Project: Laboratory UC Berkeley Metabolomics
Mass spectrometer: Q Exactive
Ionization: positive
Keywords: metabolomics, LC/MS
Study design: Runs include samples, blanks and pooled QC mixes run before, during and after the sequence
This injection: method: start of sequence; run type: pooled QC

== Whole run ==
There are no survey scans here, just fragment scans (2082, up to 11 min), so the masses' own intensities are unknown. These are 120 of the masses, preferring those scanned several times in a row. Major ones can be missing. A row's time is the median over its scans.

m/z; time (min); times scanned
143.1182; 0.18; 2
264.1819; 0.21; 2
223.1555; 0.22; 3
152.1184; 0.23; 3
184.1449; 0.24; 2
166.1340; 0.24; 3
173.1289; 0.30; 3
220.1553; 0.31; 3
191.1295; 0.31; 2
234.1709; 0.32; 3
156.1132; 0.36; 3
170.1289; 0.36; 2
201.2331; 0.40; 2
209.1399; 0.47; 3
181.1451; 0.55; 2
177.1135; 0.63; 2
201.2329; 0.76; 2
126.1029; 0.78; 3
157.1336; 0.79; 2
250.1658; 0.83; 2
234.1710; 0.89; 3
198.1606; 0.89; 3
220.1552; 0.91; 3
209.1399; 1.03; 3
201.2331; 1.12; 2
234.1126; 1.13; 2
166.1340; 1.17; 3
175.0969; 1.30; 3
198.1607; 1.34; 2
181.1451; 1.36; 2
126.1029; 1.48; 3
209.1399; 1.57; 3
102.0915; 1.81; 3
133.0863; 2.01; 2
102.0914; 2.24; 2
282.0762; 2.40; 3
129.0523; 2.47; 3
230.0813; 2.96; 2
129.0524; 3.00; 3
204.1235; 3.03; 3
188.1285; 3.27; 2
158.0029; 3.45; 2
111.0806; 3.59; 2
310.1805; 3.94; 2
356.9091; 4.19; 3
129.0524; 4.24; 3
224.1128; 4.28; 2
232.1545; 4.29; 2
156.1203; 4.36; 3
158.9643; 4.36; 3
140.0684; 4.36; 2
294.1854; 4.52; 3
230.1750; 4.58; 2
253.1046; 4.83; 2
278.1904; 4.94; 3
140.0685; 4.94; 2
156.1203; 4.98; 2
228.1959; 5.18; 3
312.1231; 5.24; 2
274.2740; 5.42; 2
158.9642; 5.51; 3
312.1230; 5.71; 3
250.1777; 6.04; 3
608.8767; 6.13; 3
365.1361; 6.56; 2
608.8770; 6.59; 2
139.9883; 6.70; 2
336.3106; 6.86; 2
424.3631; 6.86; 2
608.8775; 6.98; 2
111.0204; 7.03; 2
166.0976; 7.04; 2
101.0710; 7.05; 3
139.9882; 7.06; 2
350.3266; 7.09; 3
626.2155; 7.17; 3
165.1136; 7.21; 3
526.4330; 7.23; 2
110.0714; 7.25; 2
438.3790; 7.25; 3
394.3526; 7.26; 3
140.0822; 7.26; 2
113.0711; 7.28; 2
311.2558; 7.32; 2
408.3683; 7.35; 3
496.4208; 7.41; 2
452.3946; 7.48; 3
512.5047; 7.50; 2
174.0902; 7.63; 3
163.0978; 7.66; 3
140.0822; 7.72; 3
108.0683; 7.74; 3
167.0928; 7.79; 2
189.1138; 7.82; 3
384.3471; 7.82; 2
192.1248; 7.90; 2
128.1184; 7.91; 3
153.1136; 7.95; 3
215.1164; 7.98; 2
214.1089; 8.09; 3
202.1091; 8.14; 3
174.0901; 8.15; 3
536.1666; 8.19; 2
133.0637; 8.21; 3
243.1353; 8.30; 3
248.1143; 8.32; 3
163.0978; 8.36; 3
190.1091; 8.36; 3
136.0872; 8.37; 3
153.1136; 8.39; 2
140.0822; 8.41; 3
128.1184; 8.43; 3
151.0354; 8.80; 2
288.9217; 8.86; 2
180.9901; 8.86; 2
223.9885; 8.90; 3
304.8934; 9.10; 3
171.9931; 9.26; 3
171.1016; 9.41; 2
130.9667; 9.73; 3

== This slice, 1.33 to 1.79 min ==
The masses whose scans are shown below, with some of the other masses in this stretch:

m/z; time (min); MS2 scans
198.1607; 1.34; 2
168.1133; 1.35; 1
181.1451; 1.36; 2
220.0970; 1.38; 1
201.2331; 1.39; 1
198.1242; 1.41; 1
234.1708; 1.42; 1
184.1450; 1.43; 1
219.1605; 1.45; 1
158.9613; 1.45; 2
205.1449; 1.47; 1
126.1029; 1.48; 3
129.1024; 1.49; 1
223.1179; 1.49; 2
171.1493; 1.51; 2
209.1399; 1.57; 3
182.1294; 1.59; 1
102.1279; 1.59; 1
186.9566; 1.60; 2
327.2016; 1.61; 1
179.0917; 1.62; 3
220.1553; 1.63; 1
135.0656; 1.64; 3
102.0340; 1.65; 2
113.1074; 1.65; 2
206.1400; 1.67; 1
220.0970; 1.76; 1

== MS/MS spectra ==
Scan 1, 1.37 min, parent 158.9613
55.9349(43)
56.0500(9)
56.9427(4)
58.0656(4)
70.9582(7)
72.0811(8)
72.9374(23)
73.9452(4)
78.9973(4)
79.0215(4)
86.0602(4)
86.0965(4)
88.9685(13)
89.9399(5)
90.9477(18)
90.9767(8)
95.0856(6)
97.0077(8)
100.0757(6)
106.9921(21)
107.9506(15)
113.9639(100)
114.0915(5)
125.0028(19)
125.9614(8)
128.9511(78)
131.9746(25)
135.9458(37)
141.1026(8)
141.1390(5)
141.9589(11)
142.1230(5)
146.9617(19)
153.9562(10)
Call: Reads as salt cluster ion. (p = 0.80)

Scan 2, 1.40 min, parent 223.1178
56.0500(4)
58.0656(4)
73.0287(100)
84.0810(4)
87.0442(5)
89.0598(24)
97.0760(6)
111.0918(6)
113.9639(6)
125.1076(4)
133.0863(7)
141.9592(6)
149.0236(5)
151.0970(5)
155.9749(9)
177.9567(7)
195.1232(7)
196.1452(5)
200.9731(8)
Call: C9H19O6+; most likely C9H18O6 as [M+H]+. No structure assigned. (p = 0.82).
Peaks:
- m/z 73.0287 C3H5O2+
- m/z 87.0442 C4H7O2+
- m/z 89.0598 C4H9O2+
- m/z 133.0863 C6H13O3+
- m/z 151.0970 C6H15O4+
- m/z 195.1232 C8H19O5+

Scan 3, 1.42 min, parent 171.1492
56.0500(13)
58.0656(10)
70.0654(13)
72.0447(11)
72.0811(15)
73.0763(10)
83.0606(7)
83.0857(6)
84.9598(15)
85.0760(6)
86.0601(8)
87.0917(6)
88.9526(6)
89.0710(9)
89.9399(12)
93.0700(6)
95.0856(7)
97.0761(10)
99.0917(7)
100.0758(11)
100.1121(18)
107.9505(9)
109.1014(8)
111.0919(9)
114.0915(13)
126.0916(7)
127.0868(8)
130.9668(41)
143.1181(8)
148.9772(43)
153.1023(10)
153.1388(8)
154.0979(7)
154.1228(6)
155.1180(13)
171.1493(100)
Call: C9H19N2O+; most likely C9H18N2O as [M+H]+. No structure assigned. A better scan would help confirm this. (p = 0.77).
Peaks:
- m/z 56.0500 C3H6N+
- m/z 58.0656 C3H8N+
- m/z 70.0654 C4H8N+
- m/z 72.0447 C3H6NO+
- m/z 72.0811 C4H10N+
- m/z 73.0763 C3H9N2+
- m/z 83.0606 C4H7N2+
- m/z 83.0857 C6H11+
- m/z 85.0760 C4H9N2+
- m/z 86.0601 C4H8NO+
- m/z 87.0917 C4H11N2+
- m/z 89.0710 C3H9N2O+
- m/z 93.0700 C7H9+
- m/z 95.0856 C7H11+
- m/z 97.0761 C5H9N2+
- m/z 99.0917 C5H11N2+
- m/z 100.0758 C5H10NO+
- m/z 100.1121 C6H14N+
- m/z 109.1014 C8H13+
- m/z 111.0919 C6H11N2+
- m/z 114.0915 C6H12NO+
- m/z 126.0916 C7H12NO+
- m/z 127.0868 C6H11N2O+
- m/z 143.1181 C7H15N2O+
- m/z 153.1388 C9H17N2+
- m/z 154.1228 C9H16NO+
- m/z 155.1180 C8H15N2O+
- m/z 171.1493 C9H19N2O+ precursor

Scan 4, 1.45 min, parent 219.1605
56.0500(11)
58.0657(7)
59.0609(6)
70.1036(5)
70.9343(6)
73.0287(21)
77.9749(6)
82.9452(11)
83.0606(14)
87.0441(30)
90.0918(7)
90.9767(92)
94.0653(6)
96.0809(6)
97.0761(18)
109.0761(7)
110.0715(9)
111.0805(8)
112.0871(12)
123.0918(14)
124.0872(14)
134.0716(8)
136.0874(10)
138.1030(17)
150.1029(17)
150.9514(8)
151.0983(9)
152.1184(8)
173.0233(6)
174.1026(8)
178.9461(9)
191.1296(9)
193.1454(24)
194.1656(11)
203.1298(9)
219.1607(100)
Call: Precursor loses C2H4 to 191.1296. Low-mass fragments fit 174.1026 C10H12N3+, 152.1184 C8H14N3+, 151.0983 C7H11N4+, 150.1029 C8H12N3+, 138.1030 C7H12N3+, 136.0874 C7H10N3+, 134.0716 C7H8N3+, 124.0872 C6H10N3+, 123.0918 C7H11N2+, 112.0871 C5H10N3+, 110.0715 C5H8N3+, 109.0761 C6H9N2+, 97.0761 C5H9N2+, 96.0809 C6H10N+, 94.0653 C6H8N+, 87.0441 C4H7O2+, 83.0606 C4H7N2+, 73.0287 C3H5O2+, 59.0609 C2H7N2+, 58.0657 C3H8N+, 56.0500 C3H6N+.

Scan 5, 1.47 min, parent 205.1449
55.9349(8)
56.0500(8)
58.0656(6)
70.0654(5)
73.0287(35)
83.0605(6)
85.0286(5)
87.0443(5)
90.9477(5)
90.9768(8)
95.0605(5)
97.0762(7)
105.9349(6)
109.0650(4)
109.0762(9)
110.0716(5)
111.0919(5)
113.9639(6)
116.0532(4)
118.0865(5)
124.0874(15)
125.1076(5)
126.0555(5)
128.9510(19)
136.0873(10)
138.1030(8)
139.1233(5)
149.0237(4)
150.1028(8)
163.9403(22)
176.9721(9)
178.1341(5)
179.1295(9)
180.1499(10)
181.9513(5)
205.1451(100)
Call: Precursor loses HCN to 178.1341. Low-mass fragments fit 150.1028 C8H12N3+, 138.1030 C7H12N3+, 136.0873 C7H10N3+, 125.1076 C7H13N2+, 124.0874 C6H10N3+, 111.0919 C6H11N2+, 110.0716 C5H8N3+, 109.0762 C6H9N2+, 97.0762 C5H9N2+, 95.0605 C5H7N2+, 87.0443 C4H7O2+, 83.0605 C4H7N2+, 73.0287 C3H5O2+, 70.0654 C4H8N+, 58.0656 C3H8N+, 56.0500 C3H6N+.

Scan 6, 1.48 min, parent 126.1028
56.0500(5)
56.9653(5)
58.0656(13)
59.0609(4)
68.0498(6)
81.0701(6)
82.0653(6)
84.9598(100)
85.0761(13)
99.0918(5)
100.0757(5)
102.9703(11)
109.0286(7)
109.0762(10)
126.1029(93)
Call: C6H12N3+; most likely C6H11N3 as [M+H]+. No structure assigned.

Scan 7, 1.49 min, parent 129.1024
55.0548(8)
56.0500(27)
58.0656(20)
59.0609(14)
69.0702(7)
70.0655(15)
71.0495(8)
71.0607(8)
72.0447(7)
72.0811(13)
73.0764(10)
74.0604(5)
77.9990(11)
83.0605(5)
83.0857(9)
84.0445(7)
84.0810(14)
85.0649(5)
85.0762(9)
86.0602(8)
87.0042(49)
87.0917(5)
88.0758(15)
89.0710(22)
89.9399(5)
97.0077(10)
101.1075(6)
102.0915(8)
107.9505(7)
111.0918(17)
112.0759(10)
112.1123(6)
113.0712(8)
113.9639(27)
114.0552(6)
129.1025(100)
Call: Composition C6H13N2O+; not identified further. (p = 0.99).
Peaks:
- m/z 55.0548 C4H7+
- m/z 56.0500 C3H6N+
- m/z 58.0656 C3H8N+
- m/z 59.0609 C2H7N2+
- m/z 69.0702 C5H9+
- m/z 70.0655 C4H8N+
- m/z 71.0495 C4H7O+
- m/z 71.0607 C3H7N2+
- m/z 72.0447 C3H6NO+
- m/z 72.0811 C4H10N+
- m/z 73.0764 C3H9N2+
- m/z 74.0604 C3H8NO+
- m/z 83.0605 C4H7N2+
- m/z 84.0445 C4H6NO+
- m/z 84.0810 C5H10N+
- m/z 85.0649 C5H9O+
- m/z 85.0762 C4H9N2+
- m/z 86.0602 C4H8NO+
- m/z 87.0917 C4H11N2+
- m/z 88.0758 C4H10NO+
- m/z 89.0710 C3H9N2O+
- m/z 101.1075 C5H13N2+
- m/z 102.0915 C5H12NO+
- m/z 111.0918 C6H11N2+
- m/z 112.0759 C6H10NO+
- m/z 113.0712 C5H9N2O+
- m/z 129.1025 C6H13N2O+ precursor

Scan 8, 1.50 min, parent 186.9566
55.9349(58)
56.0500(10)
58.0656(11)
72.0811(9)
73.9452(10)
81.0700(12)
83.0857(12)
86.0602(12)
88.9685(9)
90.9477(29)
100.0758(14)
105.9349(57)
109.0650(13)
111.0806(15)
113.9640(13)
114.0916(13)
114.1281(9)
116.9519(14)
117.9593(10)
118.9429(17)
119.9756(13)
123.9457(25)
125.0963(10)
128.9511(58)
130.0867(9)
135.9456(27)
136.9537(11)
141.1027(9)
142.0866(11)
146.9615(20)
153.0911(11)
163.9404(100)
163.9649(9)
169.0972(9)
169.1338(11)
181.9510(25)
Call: Reads as inorganic or metal-containing ion. (p = 0.80)

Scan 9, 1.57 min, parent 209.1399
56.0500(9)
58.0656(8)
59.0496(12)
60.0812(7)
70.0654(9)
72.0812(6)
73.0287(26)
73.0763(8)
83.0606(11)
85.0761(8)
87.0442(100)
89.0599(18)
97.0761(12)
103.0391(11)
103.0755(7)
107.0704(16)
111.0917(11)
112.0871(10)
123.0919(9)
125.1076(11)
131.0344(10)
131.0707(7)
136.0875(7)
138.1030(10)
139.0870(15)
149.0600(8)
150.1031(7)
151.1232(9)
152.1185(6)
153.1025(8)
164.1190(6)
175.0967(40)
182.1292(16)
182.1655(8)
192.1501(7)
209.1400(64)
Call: Precursor loses HCN to 182.1292. Low-mass fragments fit 153.1025 C8H13N2O+, 152.1185 C8H14N3+, 151.1232 C9H15N2+, 150.1031 C8H12N3+, 139.0870 C7H11N2O+, 138.1030 C7H12N3+, 125.1076 C7H13N2+, 123.0919 C7H11N2+, 112.0871 C5H10N3+, 111.0917 C6H11N2+, 107.0704 C4H11O3+, 103.0755 C5H11O2+, 97.0761 C5H9N2+, 89.0599 C4H9O2+, 85.0761 C4H9N2+, 83.0606 C4H7N2+, 73.0763 C3H9N2+, 72.0812 C4H10N+, 70.0654 C4H8N+, 60.0812 C3H10N+, 59.0496 C3H7O+, 58.0656 C3H8N+, 56.0500 C3H6N+.

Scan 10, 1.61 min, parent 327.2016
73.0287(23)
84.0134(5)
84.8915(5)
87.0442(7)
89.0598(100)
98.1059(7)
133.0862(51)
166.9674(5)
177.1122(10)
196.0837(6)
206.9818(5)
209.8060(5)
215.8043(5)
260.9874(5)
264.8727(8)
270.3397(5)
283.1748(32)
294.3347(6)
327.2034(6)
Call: Likely heptaethylene glycol, OCCOCCOCCOCCOCCOCCOCCO (C14H30O8, [M+H]+). (p = 0.82).
Peaks:
- m/z 73.0287 C3H5O2+
- m/z 87.0442 C4H7O2+
- m/z 89.0598 C4H9O2+ from *CCOCCO
- m/z 133.0862 C6H13O3+ from *CCOCCOCCO
- m/z 177.1122 C8H17O4+ from *CCOCCOCCOCCO
- m/z 283.1748 C12H27O7+
- m/z 327.2034 C14H31O8+ precursor
Possible structures for C14H30O8 [M+H]+ (probability):
- heptaethylene glycol, OCCOCCOCCOCCOCCOCCOCCO: 82%
- not listed: 18%

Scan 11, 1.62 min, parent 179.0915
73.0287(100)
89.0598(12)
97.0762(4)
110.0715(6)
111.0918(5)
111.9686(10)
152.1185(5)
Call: C7H15O5+; most likely C7H14O5 as [M+H]+. No structure assigned. (p = 0.96).
Peaks:
- m/z 73.0287 C3H5O2+
- m/z 89.0598 C4H9O2+
Possible structures for C7H14O5 [M+H]+ (probability):
- 2-[2-(2-hydroxyethoxy)ethoxy]ethyl formate, O=COCCOCCOCCO: 41%
- not listed: 59%

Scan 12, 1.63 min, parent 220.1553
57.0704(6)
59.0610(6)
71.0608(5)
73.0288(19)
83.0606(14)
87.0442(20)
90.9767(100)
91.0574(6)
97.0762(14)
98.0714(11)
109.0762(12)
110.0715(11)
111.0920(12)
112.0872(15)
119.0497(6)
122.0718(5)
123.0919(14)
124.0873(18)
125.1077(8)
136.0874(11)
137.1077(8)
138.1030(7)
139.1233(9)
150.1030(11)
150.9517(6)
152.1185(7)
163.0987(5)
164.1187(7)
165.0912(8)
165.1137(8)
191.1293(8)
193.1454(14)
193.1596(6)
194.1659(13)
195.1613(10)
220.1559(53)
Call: Precursor loses HCN to 193.1454. Low-mass fragments fit 165.1137 C8H13N4+, 164.1187 C9H14N3+, 152.1185 C8H14N3+, 150.1030 C8H12N3+, 139.1233 C8H15N2+, 138.1030 C7H12N3+, 137.1077 C8H13N2+, 136.0874 C7H10N3+, 125.1077 C7H13N2+, 124.0873 C6H10N3+, 123.0919 C7H11N2+, 122.0718 C6H8N3+, 112.0872 C5H10N3+, 111.0920 C6H11N2+, 110.0715 C5H8N3+, 109.0762 C6H9N2+, 98.0714 C4H8N3+, 97.0762 C5H9N2+, 87.0442 C4H7O2+, 83.0606 C4H7N2+, 73.0288 C3H5O2+, 71.0608 C3H7N2+, 59.0610 C2H7N2+, 57.0704 C4H9+.

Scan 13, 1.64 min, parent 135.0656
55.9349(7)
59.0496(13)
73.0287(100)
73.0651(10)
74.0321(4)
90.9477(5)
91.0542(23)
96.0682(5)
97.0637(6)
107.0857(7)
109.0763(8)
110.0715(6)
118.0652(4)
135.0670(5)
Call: C5H11O4+; most likely C5H10O4 as [M+H]+. No structure assigned. (p = 0.89).
Peaks:
- m/z 59.0496 C3H7O+
- m/z 73.0287 C3H5O2+
- m/z 73.0651 C4H9O+

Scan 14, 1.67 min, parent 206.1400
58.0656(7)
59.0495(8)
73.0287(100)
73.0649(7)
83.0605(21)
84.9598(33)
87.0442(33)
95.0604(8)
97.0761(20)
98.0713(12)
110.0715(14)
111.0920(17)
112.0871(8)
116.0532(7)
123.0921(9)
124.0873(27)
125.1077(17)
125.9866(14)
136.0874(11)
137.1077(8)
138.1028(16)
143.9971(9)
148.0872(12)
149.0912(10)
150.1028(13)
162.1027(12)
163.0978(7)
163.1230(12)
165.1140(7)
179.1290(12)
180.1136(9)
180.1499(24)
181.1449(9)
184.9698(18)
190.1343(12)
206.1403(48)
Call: Tentative composition C10H16N5+. This spectrum alone may not be enough to confirm it.

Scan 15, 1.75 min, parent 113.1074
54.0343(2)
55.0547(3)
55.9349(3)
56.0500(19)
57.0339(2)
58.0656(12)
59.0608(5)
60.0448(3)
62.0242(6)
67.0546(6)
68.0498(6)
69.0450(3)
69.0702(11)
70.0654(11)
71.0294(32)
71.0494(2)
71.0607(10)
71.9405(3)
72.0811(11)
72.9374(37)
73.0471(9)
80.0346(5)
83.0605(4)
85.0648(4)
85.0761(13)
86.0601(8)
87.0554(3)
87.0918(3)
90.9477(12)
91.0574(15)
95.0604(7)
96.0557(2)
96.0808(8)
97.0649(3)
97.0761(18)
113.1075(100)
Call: C6H13N2+; most likely C6H12N2 as [M+H]+. No structure assigned.

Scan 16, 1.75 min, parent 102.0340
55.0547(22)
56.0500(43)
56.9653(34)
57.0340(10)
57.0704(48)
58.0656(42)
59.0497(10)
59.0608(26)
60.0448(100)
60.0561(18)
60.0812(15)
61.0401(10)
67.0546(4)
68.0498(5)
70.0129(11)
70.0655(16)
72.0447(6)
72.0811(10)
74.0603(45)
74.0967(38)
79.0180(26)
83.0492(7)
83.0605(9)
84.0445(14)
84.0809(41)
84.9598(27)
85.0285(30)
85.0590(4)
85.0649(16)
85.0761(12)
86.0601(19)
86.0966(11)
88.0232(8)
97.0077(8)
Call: Unassigned.

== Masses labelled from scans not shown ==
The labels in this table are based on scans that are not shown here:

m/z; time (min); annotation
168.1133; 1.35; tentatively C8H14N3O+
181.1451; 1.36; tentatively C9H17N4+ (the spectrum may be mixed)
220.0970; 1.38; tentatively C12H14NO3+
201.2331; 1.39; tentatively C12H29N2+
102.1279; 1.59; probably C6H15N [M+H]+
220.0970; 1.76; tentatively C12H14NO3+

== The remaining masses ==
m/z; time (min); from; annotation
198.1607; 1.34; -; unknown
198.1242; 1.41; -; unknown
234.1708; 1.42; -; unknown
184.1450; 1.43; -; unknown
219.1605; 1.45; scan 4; unknown
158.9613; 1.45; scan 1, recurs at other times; probably a salt cluster ion (perhaps background, or a peak's tail)
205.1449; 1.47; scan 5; unknown
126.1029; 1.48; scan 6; probably C6H11N3 [M+H]+
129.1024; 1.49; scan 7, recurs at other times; C6H13N2O+ (perhaps background, or a peak's tail)
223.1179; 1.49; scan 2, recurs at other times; probably C9H18O6 [M+H]+ (perhaps background, or a peak's tail)
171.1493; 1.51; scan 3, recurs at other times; probably C9H18N2O [M+H]+ (perhaps background, or a peak's tail)
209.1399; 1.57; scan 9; unknown
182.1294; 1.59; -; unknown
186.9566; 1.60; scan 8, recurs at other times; probably an inorganic or metal-containing ion (perhaps background, or a peak's tail)
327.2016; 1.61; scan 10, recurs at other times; likely heptaethylene glycol, C14H30O8 [M+H]+, usually a lab contaminant (perhaps background, or a peak's tail)
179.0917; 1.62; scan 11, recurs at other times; probably C7H14O5 [M+H]+ (perhaps background, or a peak's tail)
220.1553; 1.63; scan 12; unknown
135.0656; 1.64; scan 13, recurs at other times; probably C5H10O4 [M+H]+ (perhaps background, or a peak's tail)
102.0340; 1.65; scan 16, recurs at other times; unknown (perhaps background, or a peak's tail)
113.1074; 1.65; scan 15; probably C6H12N2 [M+H]+
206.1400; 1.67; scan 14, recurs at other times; tentatively C10H16N5+ (perhaps background, or a peak's tail)